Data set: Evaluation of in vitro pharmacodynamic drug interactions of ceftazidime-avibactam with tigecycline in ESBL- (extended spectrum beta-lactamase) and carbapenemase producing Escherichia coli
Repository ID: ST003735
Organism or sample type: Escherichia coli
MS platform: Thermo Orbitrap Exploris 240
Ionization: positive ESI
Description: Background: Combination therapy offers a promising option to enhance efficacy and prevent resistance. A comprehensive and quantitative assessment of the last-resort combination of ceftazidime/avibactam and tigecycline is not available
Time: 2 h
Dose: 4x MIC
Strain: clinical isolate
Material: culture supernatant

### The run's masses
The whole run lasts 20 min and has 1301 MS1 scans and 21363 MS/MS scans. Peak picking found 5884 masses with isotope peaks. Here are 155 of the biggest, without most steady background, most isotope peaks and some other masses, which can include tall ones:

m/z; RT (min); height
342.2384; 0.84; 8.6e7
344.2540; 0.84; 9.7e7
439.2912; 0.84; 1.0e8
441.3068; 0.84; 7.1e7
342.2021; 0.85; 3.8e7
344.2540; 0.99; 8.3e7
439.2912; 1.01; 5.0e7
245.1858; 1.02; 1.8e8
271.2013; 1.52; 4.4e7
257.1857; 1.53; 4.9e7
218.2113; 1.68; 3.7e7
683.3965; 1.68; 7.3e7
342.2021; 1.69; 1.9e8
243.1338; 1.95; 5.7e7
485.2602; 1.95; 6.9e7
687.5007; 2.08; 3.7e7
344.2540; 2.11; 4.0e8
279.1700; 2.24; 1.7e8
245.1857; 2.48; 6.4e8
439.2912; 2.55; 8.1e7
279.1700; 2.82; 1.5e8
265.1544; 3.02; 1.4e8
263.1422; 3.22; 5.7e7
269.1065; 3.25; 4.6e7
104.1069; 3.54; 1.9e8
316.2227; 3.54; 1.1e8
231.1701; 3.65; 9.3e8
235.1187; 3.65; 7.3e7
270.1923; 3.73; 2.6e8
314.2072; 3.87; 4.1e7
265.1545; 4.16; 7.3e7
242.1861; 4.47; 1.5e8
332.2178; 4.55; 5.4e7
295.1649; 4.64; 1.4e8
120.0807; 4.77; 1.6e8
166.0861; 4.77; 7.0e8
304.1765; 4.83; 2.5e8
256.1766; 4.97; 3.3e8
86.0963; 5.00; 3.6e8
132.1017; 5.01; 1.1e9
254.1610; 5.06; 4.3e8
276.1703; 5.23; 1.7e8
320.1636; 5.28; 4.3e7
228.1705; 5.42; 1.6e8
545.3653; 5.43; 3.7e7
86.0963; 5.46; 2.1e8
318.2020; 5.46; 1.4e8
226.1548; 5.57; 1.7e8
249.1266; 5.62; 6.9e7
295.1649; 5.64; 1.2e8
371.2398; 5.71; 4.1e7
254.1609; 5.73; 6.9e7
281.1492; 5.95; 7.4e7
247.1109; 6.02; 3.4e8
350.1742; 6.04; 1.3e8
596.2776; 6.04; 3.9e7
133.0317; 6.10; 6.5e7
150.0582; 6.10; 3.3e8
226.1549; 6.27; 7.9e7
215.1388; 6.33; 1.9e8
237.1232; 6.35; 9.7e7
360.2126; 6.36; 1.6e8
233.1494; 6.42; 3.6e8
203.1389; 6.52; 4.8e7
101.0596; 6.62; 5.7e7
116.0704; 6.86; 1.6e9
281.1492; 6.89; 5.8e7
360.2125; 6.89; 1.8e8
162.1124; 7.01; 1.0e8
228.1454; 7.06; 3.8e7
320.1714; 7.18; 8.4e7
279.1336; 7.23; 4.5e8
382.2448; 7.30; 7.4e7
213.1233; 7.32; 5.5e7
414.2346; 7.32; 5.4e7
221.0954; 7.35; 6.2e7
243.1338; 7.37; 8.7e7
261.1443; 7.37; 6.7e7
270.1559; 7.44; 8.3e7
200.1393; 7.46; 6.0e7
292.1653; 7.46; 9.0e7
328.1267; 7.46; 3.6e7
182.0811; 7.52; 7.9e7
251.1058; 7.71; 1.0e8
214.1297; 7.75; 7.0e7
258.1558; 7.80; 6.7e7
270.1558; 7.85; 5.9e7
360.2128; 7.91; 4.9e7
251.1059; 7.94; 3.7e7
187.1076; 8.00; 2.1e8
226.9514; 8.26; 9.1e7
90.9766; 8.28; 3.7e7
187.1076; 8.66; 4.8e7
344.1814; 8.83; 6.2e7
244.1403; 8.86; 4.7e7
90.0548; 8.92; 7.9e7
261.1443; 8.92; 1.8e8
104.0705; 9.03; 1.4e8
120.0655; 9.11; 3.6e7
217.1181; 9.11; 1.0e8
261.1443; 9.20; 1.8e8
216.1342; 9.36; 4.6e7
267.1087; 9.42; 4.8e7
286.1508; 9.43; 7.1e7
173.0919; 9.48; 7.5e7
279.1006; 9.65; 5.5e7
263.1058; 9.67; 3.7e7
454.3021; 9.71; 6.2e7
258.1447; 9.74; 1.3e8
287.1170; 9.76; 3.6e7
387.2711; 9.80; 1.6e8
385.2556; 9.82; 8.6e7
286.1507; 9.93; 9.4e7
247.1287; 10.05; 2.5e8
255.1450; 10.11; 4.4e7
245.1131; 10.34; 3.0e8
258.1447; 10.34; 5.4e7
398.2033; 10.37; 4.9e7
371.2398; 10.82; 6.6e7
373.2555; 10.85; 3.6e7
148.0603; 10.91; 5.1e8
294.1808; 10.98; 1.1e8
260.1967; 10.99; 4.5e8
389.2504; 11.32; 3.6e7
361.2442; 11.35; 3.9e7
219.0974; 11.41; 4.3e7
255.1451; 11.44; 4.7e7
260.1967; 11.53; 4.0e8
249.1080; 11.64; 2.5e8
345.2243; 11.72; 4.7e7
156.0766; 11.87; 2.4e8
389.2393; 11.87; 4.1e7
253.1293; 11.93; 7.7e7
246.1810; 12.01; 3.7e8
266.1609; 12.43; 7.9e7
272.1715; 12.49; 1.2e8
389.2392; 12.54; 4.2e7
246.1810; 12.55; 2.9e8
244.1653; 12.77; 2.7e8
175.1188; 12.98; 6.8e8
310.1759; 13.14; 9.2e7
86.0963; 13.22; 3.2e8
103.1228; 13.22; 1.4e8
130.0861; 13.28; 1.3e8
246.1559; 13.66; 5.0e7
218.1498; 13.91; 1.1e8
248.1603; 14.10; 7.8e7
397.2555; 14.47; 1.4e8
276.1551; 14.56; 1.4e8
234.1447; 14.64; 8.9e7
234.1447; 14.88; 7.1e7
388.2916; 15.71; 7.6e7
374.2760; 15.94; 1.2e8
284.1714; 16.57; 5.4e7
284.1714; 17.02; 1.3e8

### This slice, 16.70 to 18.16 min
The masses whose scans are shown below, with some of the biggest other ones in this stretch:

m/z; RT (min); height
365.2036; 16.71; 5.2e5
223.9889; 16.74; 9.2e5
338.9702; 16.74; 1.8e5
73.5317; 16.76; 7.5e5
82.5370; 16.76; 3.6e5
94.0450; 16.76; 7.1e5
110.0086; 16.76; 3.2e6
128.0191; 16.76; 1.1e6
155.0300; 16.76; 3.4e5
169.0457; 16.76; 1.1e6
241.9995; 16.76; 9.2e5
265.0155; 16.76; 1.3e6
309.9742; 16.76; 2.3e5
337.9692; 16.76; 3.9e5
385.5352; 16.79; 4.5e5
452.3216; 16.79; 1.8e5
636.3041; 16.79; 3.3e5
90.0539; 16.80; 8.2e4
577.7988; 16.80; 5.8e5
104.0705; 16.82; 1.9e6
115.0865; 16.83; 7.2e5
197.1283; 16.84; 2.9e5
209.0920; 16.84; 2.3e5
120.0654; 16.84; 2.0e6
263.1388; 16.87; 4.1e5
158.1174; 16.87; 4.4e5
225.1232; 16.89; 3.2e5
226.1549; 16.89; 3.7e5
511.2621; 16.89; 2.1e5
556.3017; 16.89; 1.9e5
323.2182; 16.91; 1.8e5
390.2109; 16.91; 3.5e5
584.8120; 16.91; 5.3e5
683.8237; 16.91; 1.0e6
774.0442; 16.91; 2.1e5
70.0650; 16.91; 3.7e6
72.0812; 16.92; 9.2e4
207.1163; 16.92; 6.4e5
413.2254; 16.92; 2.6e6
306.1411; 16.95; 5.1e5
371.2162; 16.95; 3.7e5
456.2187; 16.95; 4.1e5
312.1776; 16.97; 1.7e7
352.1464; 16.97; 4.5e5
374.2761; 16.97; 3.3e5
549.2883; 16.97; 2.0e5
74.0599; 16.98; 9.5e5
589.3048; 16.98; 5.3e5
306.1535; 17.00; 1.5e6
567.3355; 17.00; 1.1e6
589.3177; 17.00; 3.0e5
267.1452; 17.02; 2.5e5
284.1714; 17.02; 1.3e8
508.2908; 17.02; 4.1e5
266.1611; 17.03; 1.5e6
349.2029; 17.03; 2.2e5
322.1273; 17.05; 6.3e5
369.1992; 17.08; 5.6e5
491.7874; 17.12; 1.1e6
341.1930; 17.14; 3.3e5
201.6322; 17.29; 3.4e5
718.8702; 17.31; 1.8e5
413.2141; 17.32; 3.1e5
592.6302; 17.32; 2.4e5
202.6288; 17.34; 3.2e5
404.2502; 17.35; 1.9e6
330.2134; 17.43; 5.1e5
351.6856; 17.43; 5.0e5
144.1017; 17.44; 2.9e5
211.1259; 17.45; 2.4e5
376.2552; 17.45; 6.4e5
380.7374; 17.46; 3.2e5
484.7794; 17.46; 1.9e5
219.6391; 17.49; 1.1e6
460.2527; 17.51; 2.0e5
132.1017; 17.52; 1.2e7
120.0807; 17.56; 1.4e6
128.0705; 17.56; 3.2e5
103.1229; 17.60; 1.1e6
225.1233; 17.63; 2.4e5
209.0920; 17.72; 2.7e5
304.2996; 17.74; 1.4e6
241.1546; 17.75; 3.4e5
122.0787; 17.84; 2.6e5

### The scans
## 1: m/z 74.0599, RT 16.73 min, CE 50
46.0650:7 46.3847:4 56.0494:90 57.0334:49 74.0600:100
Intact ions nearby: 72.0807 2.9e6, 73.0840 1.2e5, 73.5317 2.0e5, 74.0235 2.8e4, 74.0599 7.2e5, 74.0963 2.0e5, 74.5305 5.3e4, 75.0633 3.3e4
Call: C3H8NO+; most likely C3H7NO as [M+H]+. No structure assigned. Estimated probability 0.89.
Structure candidates for C3H7NO [M+H]+, most likely first: Aminoacetone, CC(=O)CN, p=39%; Propanamide, CCC(N)=O, p=9%; 2-aminoprop-2-en-1-ol, C=C(N)CO, p=3%; none of these, p=49%
Assigned peaks: 46.0650: C2H8N+; 56.0494: C3H6N+; 57.0334: C3H5O+; 74.0600: C3H8NO+ (precursor)

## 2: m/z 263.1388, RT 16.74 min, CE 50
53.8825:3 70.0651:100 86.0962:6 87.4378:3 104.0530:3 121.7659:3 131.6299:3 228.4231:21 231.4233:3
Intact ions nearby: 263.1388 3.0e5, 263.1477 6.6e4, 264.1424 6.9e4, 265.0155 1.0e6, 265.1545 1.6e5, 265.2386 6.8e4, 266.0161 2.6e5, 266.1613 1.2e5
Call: C14H19N2O3+; most likely C14H18N2O3 as [M+H]+. No structure assigned. This scan alone may not settle the call. Estimated probability 0.91.
Structure candidates for C14H18N2O3 [M+H]+, most likely first: Prolylyphenylalanine, O=C(O)C(Cc1ccccc1)NC(=O)C1CCCN1, p=29%; none of these, p=71%
Assigned peaks: 70.0651: C4H8N+; 86.0962: C5H12N+

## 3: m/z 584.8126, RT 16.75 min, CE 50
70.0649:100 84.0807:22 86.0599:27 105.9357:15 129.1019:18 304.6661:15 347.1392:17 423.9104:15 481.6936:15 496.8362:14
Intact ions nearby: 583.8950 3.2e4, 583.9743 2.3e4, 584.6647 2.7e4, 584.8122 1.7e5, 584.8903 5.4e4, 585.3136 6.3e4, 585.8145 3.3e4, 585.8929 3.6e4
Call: By mass alone: 129.1019 C6H13N2O+, 86.0599 C4H8NO+, 84.0807 C5H10N+, 70.0649 C4H8N+. Formula: undetermined. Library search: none.

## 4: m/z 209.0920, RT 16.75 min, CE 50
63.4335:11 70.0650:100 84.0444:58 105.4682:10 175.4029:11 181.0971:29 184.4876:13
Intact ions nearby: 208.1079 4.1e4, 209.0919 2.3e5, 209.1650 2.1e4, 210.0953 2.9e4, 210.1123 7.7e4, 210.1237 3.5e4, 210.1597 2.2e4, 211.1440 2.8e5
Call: The ion is C10H13N2O3+. Estimated probability 1.00. Likely class: Carboxylic acids and derivatives.
Structure candidates, most likely first: 1,7-diazatricyclo[7.3.0.03,7]dodecane-2,6,8-trione, O=C1C2CCC(=O)N2C(=O)C2CCCN12 as [M+H]+, p=21%; Cyclo(Pro-Glu), O=C(O)CCC1NC(=O)C2CCCN2C1=O as [M+H-H2O]+, p=10%; PyroGlu-Pro, O=C1CCC(C(=O)N2CCCC2C(=O)O)N1 as [M+H-H2O]+, p=6%; none of these, p=63%
Assigned peaks: 70.0650: C4H8N+; 84.0444: C4H6NO+; 181.0971: C9H13N2O2+

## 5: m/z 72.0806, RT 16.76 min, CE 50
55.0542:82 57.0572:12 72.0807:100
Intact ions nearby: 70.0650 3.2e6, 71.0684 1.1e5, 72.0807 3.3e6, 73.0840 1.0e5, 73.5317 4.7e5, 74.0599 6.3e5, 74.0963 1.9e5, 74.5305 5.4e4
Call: The ion is C4H10N+. Possibly formed in the source. Estimated probability 1.00.
Assigned peaks: 55.0542: C4H7+; 72.0807: C4H10N+ (precursor)

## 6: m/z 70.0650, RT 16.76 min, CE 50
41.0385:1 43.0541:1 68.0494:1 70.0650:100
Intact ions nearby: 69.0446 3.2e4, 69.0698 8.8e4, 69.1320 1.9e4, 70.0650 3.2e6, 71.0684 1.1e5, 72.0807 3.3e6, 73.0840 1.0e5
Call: The ion is C4H8N+. Estimated probability 0.99.
Assigned peaks: 41.0385: C3H5+; 43.0541: C3H7+; 70.0650: C4H8N+ (precursor)

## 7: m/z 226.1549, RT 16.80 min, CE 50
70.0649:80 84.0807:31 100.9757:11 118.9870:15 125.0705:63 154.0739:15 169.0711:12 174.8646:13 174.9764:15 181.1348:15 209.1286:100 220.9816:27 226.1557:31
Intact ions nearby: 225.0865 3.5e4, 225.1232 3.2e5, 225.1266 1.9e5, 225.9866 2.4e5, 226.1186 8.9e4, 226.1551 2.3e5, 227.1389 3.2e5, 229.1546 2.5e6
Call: C11H20N3O2+; most likely C11H19N3O2 as [M+H]+. No structure assigned. Estimated probability 0.80. Likely class: Carboxylic acids and derivatives. The spectrum may be mixed.
Assigned peaks: 70.0649: C4H8N+; 84.0807: C5H10N+; 125.0705: C6H9N2O+; 154.0739: C7H10N2O2+•; 209.1286: C11H17N2O2+; 226.1557: C11H20N3O2+ (precursor)

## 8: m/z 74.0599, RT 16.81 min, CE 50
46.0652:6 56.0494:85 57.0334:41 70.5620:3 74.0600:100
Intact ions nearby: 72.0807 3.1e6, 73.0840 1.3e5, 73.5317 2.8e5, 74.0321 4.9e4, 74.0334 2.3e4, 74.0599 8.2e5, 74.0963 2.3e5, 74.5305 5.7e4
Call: C3H8NO+; most likely C3H7NO as [M+H]+. No structure assigned. Estimated probability 0.89.
Structure candidates for C3H7NO [M+H]+, most likely first: Aminoacetone, CC(=O)CN, p=39%; Propanamide, CCC(N)=O, p=9%; 2-aminoprop-2-en-1-ol, C=C(N)CO, p=3%; none of these, p=49%
Assigned peaks: 46.0652: C2H8N+; 56.0494: C3H6N+; 57.0334: C3H5O+; 74.0600: C3H8NO+ (precursor)

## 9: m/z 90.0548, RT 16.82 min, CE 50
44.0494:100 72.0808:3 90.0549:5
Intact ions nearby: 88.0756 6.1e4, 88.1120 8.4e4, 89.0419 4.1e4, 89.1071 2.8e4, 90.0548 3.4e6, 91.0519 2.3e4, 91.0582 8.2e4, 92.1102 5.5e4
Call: [M+H]+ of C3H7NO2; best candidate, uncertain: Alanine, CC(N)C(=O)O. Estimated probability 0.51. Likely class: Carboxylic acids and derivatives.
Structure candidates for C3H7NO2 [M+H]+, most likely first: Alanine, CC(N)C(=O)O, p=51%; Sarcosine, CNCC(=O)O, p=13%; none of these, p=36%
Assigned peaks: 44.0494: C2H6N+; 90.0549: C3H8NO2+ (precursor)

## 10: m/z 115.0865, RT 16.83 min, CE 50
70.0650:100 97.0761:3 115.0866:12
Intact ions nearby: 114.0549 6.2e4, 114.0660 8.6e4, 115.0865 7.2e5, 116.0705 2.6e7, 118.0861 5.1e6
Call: The ion is C5H11N2O+. Estimated probability 1.00.
Structure candidates, most likely first: 3-aminopiperidin-2-one, NC1CCCNC1=O as [M+H]+, p=27%; Ornithine, NCCCC(N)C(=O)O as [M+H-H2O]+, p=27%; prolinamide, NC(=O)C1CCCN1 as [M+H]+, p=7%; none of these, p=39%
Assigned peaks: 70.0650: C4H8N+; 115.0866: C5H11N2O+ (precursor)

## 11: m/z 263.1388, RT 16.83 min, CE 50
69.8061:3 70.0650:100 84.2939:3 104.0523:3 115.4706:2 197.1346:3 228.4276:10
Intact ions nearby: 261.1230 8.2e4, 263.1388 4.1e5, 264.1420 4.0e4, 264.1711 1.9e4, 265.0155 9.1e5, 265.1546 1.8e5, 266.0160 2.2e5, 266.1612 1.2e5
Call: Tentative composition C14H19N2O3+. Estimated probability 0.52.
Structure candidates for C14H18N2O3 [M+H]+, most likely first: Prolylyphenylalanine, O=C(O)C(Cc1ccccc1)NC(=O)C1CCCN1, p=29%; none of these, p=71%
Assigned peaks: 70.0650: C4H8N+

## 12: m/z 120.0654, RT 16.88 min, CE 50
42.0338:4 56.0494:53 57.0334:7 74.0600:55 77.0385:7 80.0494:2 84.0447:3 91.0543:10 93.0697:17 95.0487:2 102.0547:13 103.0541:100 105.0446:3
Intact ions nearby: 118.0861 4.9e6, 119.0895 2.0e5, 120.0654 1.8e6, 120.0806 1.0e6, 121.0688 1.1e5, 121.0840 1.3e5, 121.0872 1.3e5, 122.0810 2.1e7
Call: The ion is C4H10NO3+.

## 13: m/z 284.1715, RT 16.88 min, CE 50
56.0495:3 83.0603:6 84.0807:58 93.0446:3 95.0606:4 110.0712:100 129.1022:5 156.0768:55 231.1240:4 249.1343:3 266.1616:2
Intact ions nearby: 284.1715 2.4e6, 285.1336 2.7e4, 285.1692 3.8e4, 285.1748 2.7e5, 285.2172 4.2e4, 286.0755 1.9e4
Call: Likely lysylhistidine, NCCCCC(N)C(=O)NC(Cc1cnc[nH]1)C(=O)O or a close isomer (C12H21N5O3, [M+H]+). Estimated probability 0.72. Likely class: Carboxylic acids and derivatives.
Assigned peaks: 83.0603: C4H7N2+; 84.0807: C5H10N+; 95.0606: C5H7N2+; 110.0712: C5H8N3+; 129.1022: C6H13N2O+; 156.0768: C6H10N3O2+; 231.1240: C12H15N4O+

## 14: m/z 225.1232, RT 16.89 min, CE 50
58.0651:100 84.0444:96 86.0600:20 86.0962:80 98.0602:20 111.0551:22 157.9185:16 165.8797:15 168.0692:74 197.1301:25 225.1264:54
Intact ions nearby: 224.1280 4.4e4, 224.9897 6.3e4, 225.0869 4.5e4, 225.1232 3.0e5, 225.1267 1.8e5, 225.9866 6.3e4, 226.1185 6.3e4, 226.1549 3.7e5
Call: By mass alone: 111.0551 C5H7N2O+, 98.0602 C5H8NO+, 86.0962 C5H12N+, 86.0600 C4H8NO+, 84.0444 C4H6NO+, 58.0651 C3H8N+. Formula: undetermined. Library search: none. The spectrum may be mixed.

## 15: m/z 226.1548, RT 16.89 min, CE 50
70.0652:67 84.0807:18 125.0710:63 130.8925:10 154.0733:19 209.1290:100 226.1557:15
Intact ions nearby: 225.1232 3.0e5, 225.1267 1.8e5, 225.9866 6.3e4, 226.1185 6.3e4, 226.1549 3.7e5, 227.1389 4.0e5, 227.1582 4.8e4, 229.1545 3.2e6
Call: C11H20N3O2+; most likely C11H19N3O2 as [M+H]+. No structure assigned. Estimated probability 0.82. Likely class: Carboxylic acids and derivatives.
Assigned peaks: 70.0652: C4H8N+; 84.0807: C5H10N+; 125.0710: C6H9N2O+; 154.0733: C7H10N2O2+•; 209.1290: C11H17N2O2+; 226.1557: C11H20N3O2+ (precursor)

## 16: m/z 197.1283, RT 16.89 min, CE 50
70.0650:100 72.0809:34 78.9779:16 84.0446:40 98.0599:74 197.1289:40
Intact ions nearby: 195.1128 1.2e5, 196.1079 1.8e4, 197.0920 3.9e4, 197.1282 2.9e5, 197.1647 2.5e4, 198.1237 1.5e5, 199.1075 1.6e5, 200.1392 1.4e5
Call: C10H17N2O2+; most likely C10H16N2O2 as [M+H]+. No structure assigned. Estimated probability 0.89.
Structure candidates for C10H18N2O3 [M+H-H2O]+, most likely first: Valylproline, CC(C)C(N)C(=O)N1CCCC1C(=O)O, p=10%; none of these, p=90%
Assigned peaks: 70.0650: C4H8N+; 72.0809: C4H10N+; 84.0446: C4H6NO+; 98.0599: C5H8NO+; 197.1289: C10H17N2O2+ (precursor)

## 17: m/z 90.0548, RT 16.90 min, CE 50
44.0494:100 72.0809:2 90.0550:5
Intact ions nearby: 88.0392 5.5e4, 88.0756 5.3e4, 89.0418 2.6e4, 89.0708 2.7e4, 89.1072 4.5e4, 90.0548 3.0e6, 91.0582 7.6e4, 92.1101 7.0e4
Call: [M+H]+ of C3H7NO2; best candidate, uncertain: Alanine, CC(N)C(=O)O. Estimated probability 0.51. Likely class: Carboxylic acids and derivatives.
Structure candidates for C3H7NO2 [M+H]+, most likely first: Alanine, CC(N)C(=O)O, p=51%; Sarcosine, CNCC(=O)O, p=13%; none of these, p=36%
Assigned peaks: 44.0494: C2H6N+; 90.0550: C3H8NO2+ (precursor)

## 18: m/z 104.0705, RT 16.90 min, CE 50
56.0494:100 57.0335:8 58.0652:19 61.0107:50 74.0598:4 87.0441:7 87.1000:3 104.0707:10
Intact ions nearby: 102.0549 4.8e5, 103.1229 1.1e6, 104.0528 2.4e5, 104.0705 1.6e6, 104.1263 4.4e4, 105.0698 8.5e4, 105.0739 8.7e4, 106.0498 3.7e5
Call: C4H10NO2+; most likely C4H9NO2 as [M+H]+. No structure assigned. Estimated probability 0.86.
Structure candidates for C4H9NO2 [M+H]+, most likely first: (3-aminooxetan-3-yl)methanol, NC1(CO)COC1, p=11%; none of these, p=89%
Assigned peaks: 56.0494: C3H6N+; 57.0335: C3H5O+; 58.0652: C3H8N+; 74.0598: C3H8NO+; 87.0441: C4H7O2+; 104.0707: C4H10NO2+ (precursor)

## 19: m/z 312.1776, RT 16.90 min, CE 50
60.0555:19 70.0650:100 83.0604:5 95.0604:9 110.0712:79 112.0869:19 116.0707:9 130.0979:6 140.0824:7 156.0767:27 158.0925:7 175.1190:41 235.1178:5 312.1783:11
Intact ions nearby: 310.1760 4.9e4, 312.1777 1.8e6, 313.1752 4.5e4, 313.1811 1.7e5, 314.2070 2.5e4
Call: [M+H]+ of C12H21N7O3; a weak lead is arginylhistidine, N=C(N)NCCCC(N)C(=O)NC(Cc1cnc[nH]1)C(=O)O or something close to it. Estimated probability 0.51.
Structure candidates for C12H21N7O3 [M+H]+, most likely first: arginylhistidine, N=C(N)NCCCC(N)C(=O)NC(Cc1cnc[nH]1)C(=O)O, p=32%; histidylarginine, NC(N)=NCCCC(NC(=O)C(N)Cc1cnc[nH]1)C(=O)O, p=5%; none of these, p=63%
Assigned peaks: 70.0650: C4H8N+; 83.0604: C4H7N2+; 95.0604: C5H7N2+; 110.0712: C5H8N3+; 112.0869: C5H10N3+; 116.0707: C5H10NO2+; 130.0979: C5H12N3O+; 140.0824: C6H10N3O+; 156.0767: C6H10N3O2+; 158.0925: C6H12N3O2+; 175.1190: C6H15N4O2+; 312.1783: C12H22N7O3+ (precursor)

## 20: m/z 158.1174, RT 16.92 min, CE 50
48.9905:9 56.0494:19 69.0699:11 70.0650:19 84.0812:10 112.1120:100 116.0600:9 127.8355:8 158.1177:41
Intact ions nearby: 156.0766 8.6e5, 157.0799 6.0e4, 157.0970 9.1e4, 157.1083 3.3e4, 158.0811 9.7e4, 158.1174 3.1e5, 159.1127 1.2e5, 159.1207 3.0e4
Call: C8H16NO2+; most likely C8H15NO2 as [M+H]+. No structure assigned. Estimated probability 0.83. Likely class: Carboxylic acids and derivatives.
Structure candidates for C8H15NO2 [M+H]+, most likely first: 2-(ethenylamino)-4-methylpentanoic acid, C=CNC(CC(C)C)C(=O)O, p=18%; 2-methyl-4-(2-methylpropyl)-1,3-oxazolidin-5-one, CC(C)CC1NC(C)OC1=O, p=9%; 2-(pentylideneamino)propanoic acid, CCCCC=NC(C)C(=O)O, p=6%; C=CNC(C(=O)O)C(C)CC (in silico), p=5%; none of these, p=62%
Assigned peaks: 56.0494: C3H6N+; 69.0699: C5H9+; 70.0650: C4H8N+; 84.0812: C5H10N+; 112.1120: C7H14N+; 158.1177: C8H16NO2+ (precursor)

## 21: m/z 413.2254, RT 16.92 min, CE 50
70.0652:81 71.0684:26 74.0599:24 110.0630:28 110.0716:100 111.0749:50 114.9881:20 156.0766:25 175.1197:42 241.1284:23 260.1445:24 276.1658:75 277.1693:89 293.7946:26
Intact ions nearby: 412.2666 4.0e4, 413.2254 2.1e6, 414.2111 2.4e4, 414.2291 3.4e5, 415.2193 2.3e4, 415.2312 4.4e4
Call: [M+H]+ of C16H28N8O5; a weak lead is CC(O)C(N)C(=O)NC(CCCN=C(N)N)C(=O)NC(Cc1cnc[nH]1)C(=O)O or something close to it. Estimated probability 0.51. Likely class: Polypeptides.
Structure candidates for C16H28N8O5 [M+H]+, most likely first: CC(O)C(N)C(=O)NC(CCCN=C(N)N)C(=O)NC(Cc1cnc[nH]1)C(=O)O, p=25%; CC(O)C(NC(=O)C(N)CCCN=C(N)N)C(=O)NC(Cc1cnc[nH]1)C(=O)O, p=5%; none of these, p=70%
Assigned peaks: 70.0652: C4H8N+; 74.0599: C3H8NO+; 110.0716: C5H8N3+; 156.0766: C6H10N3O2+; 175.1197: C6H15N4O2+; 276.1658: C10H22N5O4+

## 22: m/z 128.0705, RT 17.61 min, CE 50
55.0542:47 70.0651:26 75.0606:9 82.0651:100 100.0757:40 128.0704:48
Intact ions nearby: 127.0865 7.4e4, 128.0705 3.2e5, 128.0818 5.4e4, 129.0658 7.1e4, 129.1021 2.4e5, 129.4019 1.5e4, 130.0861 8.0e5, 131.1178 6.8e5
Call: C6H10NO2+; most likely C6H9NO2 as [M+H]+. No structure assigned. Estimated probability 0.86.
Assigned peaks: 55.0542: C4H7+; 70.0651: C4H8N+; 82.0651: C5H8N+; 100.0757: C5H10NO+; 128.0704: C6H10NO2+ (precursor)

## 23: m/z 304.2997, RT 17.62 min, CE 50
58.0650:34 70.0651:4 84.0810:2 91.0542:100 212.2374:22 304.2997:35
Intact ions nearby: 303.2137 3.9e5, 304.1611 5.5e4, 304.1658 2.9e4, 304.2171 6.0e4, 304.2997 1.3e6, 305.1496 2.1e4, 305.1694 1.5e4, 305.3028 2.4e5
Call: The ion is C21H38N+. Estimated probability 1.00. Likely class: Benzene and substituted derivatives.
Assigned peaks: 58.0650: C3H8N+; 91.0542: C7H7+; 212.2374: C14H30N+; 304.2997: C21H38N+ (precursor)

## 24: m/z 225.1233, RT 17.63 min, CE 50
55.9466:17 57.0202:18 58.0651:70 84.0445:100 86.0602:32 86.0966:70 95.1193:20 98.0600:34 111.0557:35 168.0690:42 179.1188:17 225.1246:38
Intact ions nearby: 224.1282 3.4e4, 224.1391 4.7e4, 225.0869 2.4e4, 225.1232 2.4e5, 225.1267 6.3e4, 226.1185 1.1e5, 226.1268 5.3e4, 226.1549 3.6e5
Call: The ion is C11H17N2O3+. Estimated probability 0.99.
Assigned peaks: 58.0651: C3H8N+; 84.0445: C4H6NO+; 86.0602: C4H8NO+; 86.0966: C5H12N+; 98.0600: C5H8NO+; 111.0557: C5H7N2O+; 179.1188: C10H15N2O+; 225.1246: C11H17N2O3+ (precursor)

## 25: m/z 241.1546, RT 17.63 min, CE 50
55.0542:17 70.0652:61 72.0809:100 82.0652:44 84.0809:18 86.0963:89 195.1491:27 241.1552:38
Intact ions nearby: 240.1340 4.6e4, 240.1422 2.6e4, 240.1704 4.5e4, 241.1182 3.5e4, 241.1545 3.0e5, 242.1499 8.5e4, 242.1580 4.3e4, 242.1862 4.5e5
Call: The ion is C12H21N2O3+. Estimated probability 1.00. Likely class: Carboxylic acids and derivatives.
Assigned peaks: 55.0542: C4H7+; 70.0652: C4H8N+; 72.0809: C4H10N+; 82.0652: C5H8N+; 84.0809: C5H10N+; 86.0963: C5H12N+; 195.1491: C11H19N2O+; 241.1552: C12H21N2O3+ (precursor)

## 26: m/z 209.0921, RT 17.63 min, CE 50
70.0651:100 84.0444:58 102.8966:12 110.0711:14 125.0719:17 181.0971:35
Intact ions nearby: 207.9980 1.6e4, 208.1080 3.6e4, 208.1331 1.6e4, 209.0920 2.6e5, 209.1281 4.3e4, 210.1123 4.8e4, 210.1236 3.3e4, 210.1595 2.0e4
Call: The ion is C10H13N2O3+. Estimated probability 1.00. Likely class: Carboxylic acids and derivatives.
Structure candidates, most likely first: 1,7-diazatricyclo[7.3.0.03,7]dodecane-2,6,8-trione, O=C1C2CCC(=O)N2C(=O)C2CCCN12 as [M+H]+, p=21%; Cyclo(Pro-Glu), O=C(O)CCC1NC(=O)C2CCCN2C1=O as [M+H-H2O]+, p=10%; PyroGlu-Pro, O=C1CCC(C(=O)N2CCCC2C(=O)O)N1 as [M+H-H2O]+, p=6%; none of these, p=63%
Assigned peaks: 70.0651: C4H8N+; 84.0444: C4H6NO+; 125.0719: C6H9N2O+; 181.0971: C9H13N2O2+

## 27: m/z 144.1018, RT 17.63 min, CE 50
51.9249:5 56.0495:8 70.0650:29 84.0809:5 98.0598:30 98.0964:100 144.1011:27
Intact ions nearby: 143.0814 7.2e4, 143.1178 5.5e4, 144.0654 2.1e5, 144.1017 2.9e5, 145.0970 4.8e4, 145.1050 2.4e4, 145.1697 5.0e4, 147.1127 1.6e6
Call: The ion is C7H14NO2+. Estimated probability 1.00.
Assigned peaks: 56.0495: C3H6N+; 70.0650: C4H8N+; 84.0809: C5H10N+; 98.0598: C5H8NO+; 98.0964: C6H12N+; 144.1011: C7H14NO2+ (precursor)

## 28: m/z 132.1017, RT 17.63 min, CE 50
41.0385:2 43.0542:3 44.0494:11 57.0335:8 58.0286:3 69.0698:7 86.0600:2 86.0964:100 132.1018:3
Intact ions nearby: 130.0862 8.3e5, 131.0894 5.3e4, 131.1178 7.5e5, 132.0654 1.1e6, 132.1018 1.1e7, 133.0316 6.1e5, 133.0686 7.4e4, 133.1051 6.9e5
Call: Tentative: Leucine (C6H13NO2, [M+H]+), CC(C)CC(N)C(=O)O, or a close isomer. The isomer Norleucine (CCCCC(N)C(=O)O) fits about as well. (Organic acids and derivatives > Carboxylic acids and derivatives).
Assigned peaks: 41.0385: C3H5+; 43.0542: C3H7+; 44.0494: C2H6N+; 69.0698: C5H9+; 86.0964: C5H12N+; 132.1018: C6H14NO2+ (precursor)

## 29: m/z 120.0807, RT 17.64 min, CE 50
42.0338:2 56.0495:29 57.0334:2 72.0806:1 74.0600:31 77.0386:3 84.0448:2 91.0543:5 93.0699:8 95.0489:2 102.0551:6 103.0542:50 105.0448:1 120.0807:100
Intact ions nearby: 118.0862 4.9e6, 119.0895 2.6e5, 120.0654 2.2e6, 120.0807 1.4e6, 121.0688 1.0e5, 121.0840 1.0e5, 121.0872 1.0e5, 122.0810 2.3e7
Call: The ion is C8H10N+. Possibly formed in the source. Estimated probability 1.00.
Assigned peaks: 42.0338: C2H4N+; 56.0495: C3H6N+; 77.0386: C6H5+; 91.0543: C7H7+; 93.0699: C7H9+; 103.0542: C8H7+; 120.0807: C8H10N+ (precursor)

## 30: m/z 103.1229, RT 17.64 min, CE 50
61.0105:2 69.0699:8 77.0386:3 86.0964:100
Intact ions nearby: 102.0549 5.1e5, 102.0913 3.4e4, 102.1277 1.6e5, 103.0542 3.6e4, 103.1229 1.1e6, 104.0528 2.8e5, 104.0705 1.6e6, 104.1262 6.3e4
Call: C5H15N2+; most likely C5H14N2 as [M+H]+. No structure assigned. Estimated probability 0.99. Likely class: Organonitrogen compounds.
Structure candidates for C5H14N2 [M+H]+, most likely first: Cadaverine, NCCCCCN, p=26%; none of these, p=74%
Assigned peaks: 86.0964: C5H12N+

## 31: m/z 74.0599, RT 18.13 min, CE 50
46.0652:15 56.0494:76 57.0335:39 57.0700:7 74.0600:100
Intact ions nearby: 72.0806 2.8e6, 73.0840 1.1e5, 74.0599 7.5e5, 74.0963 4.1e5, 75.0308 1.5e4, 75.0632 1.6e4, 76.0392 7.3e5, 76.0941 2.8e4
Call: C3H8NO+; most likely C3H7NO as [M+H]+. No structure assigned. Estimated probability 0.89.
Structure candidates for C3H7NO [M+H]+, most likely first: Aminoacetone, CC(=O)CN, p=39%; Propanamide, CCC(N)=O, p=9%; 2-aminoprop-2-en-1-ol, C=C(N)CO, p=3%; none of these, p=49%
Assigned peaks: 46.0652: C2H8N+; 56.0494: C3H6N+; 57.0335: C3H5O+; 74.0600: C3H8NO+ (precursor)

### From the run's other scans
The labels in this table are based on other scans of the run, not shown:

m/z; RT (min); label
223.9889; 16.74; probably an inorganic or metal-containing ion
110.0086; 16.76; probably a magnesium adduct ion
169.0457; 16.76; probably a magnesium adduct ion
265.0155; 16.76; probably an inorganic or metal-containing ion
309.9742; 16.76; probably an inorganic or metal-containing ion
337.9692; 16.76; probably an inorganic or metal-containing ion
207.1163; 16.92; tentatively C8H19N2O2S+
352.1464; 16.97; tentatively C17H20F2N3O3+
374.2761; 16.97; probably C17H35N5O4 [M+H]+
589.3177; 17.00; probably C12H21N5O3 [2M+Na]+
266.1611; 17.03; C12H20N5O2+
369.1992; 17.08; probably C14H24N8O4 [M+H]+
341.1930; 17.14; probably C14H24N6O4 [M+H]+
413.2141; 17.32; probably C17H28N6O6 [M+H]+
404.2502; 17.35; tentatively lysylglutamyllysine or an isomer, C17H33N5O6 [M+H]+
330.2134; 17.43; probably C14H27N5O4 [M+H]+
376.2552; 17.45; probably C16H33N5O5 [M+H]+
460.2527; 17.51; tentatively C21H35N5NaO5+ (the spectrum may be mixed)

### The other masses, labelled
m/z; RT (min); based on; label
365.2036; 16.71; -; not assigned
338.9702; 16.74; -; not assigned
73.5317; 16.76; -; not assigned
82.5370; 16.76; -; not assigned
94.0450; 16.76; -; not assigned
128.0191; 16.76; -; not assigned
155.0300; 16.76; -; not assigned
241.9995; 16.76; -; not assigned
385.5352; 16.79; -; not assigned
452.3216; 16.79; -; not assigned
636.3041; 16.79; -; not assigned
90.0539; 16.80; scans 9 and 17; tentatively Alanine, C3H7NO2 [M+H]+
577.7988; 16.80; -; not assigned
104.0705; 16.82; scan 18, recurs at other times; probably C4H9NO2 [M+H]+ (perhaps background, or a peak's tail)
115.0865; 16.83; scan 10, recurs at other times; C5H11N2O+ (perhaps background, or a peak's tail)
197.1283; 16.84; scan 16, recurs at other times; probably C10H16N2O2 [M+H]+ (perhaps background, or a peak's tail)
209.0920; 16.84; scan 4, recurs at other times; C10H13N2O3+ (perhaps background, or a peak's tail)
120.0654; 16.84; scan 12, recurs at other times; probably C4H10NO3+ (perhaps background, or a peak's tail)
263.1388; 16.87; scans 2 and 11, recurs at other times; probably C14H18N2O3 [M+H]+ (perhaps background, or a peak's tail)
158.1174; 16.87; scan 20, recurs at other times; probably C8H15NO2 [M+H]+ (perhaps background, or a peak's tail)
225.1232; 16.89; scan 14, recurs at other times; not assigned (perhaps background, or a peak's tail)
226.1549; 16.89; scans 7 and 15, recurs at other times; probably C11H19N3O2 [M+H]+ (the spectrum may be mixed) (perhaps background, or a peak's tail)
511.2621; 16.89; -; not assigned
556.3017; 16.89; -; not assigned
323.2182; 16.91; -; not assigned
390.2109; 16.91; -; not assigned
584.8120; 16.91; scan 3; not assigned
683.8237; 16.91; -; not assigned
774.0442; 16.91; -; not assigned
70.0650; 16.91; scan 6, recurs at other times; C4H8N+ (perhaps background, or a peak's tail)
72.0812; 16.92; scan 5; C4H10N+
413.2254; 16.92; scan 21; tentatively CC(O)C(N)C(=O)NC(CCCN=C(N)N)C(=O)NC(Cc1cnc[nH]1)C(=O)O or an isomer, C16H28N8O5 [M+H]+
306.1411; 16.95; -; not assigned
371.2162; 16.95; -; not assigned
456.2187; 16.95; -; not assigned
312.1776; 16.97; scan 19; tentatively arginylhistidine or an isomer, C12H21N7O3 [M+H]+
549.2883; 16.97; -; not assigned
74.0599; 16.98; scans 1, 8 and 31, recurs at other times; probably C3H7NO [M+H]+ (perhaps background, or a peak's tail)
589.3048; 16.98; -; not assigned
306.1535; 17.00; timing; probably [M+Na]+ of the molecule that gives 284.1714 (likely lysylhistidine or an isomer)
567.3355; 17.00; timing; probably [2M+H]+ of the molecule that gives 589.3177 (C12H21N5O3)
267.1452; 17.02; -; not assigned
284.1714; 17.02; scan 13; likely lysylhistidine or an isomer, C12H21N5O3 [M+H]+
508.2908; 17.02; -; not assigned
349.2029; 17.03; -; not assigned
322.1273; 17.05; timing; probably [M+K]+ of the molecule that gives 284.1714 (likely lysylhistidine or an isomer)
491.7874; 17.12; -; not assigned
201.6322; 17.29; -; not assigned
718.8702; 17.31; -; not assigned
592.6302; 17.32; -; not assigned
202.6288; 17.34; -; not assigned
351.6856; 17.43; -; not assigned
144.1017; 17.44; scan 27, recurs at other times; C7H14NO2+ (perhaps background, or a peak's tail)
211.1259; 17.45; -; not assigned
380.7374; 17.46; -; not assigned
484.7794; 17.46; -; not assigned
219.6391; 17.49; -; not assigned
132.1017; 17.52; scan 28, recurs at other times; tentatively Leucine or an isomer, C6H13NO2 [M+H]+ (perhaps background, or a peak's tail)
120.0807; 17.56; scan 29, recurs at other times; C8H10N+ (perhaps background, or a peak's tail)
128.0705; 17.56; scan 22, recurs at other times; probably C6H9NO2 [M+H]+ (perhaps background, or a peak's tail)
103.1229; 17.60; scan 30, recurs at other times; probably C5H14N2 [M+H]+ (perhaps background, or a peak's tail)
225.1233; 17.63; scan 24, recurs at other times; C11H17N2O3+ (perhaps background, or a peak's tail)
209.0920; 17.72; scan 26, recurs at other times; C10H13N2O3+ (perhaps background, or a peak's tail)
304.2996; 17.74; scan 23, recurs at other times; C21H38N+ (perhaps background, or a peak's tail)
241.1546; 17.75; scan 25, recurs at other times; C12H21N2O3+ (perhaps background, or a peak's tail)
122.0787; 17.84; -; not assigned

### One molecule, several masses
- At 17.00 min, 2 masses probably come from one molecule, C12H21N5O3: 589.3177 [2M+Na]+ and 567.3355 [2M+H]+.
- At 17.02 min, 3 masses probably come from one molecule, likely lysylhistidine or an isomer (C12H21N5O3): 284.1714 [M+H]+, 306.1535 [M+Na]+ and 322.1273 [M+K]+.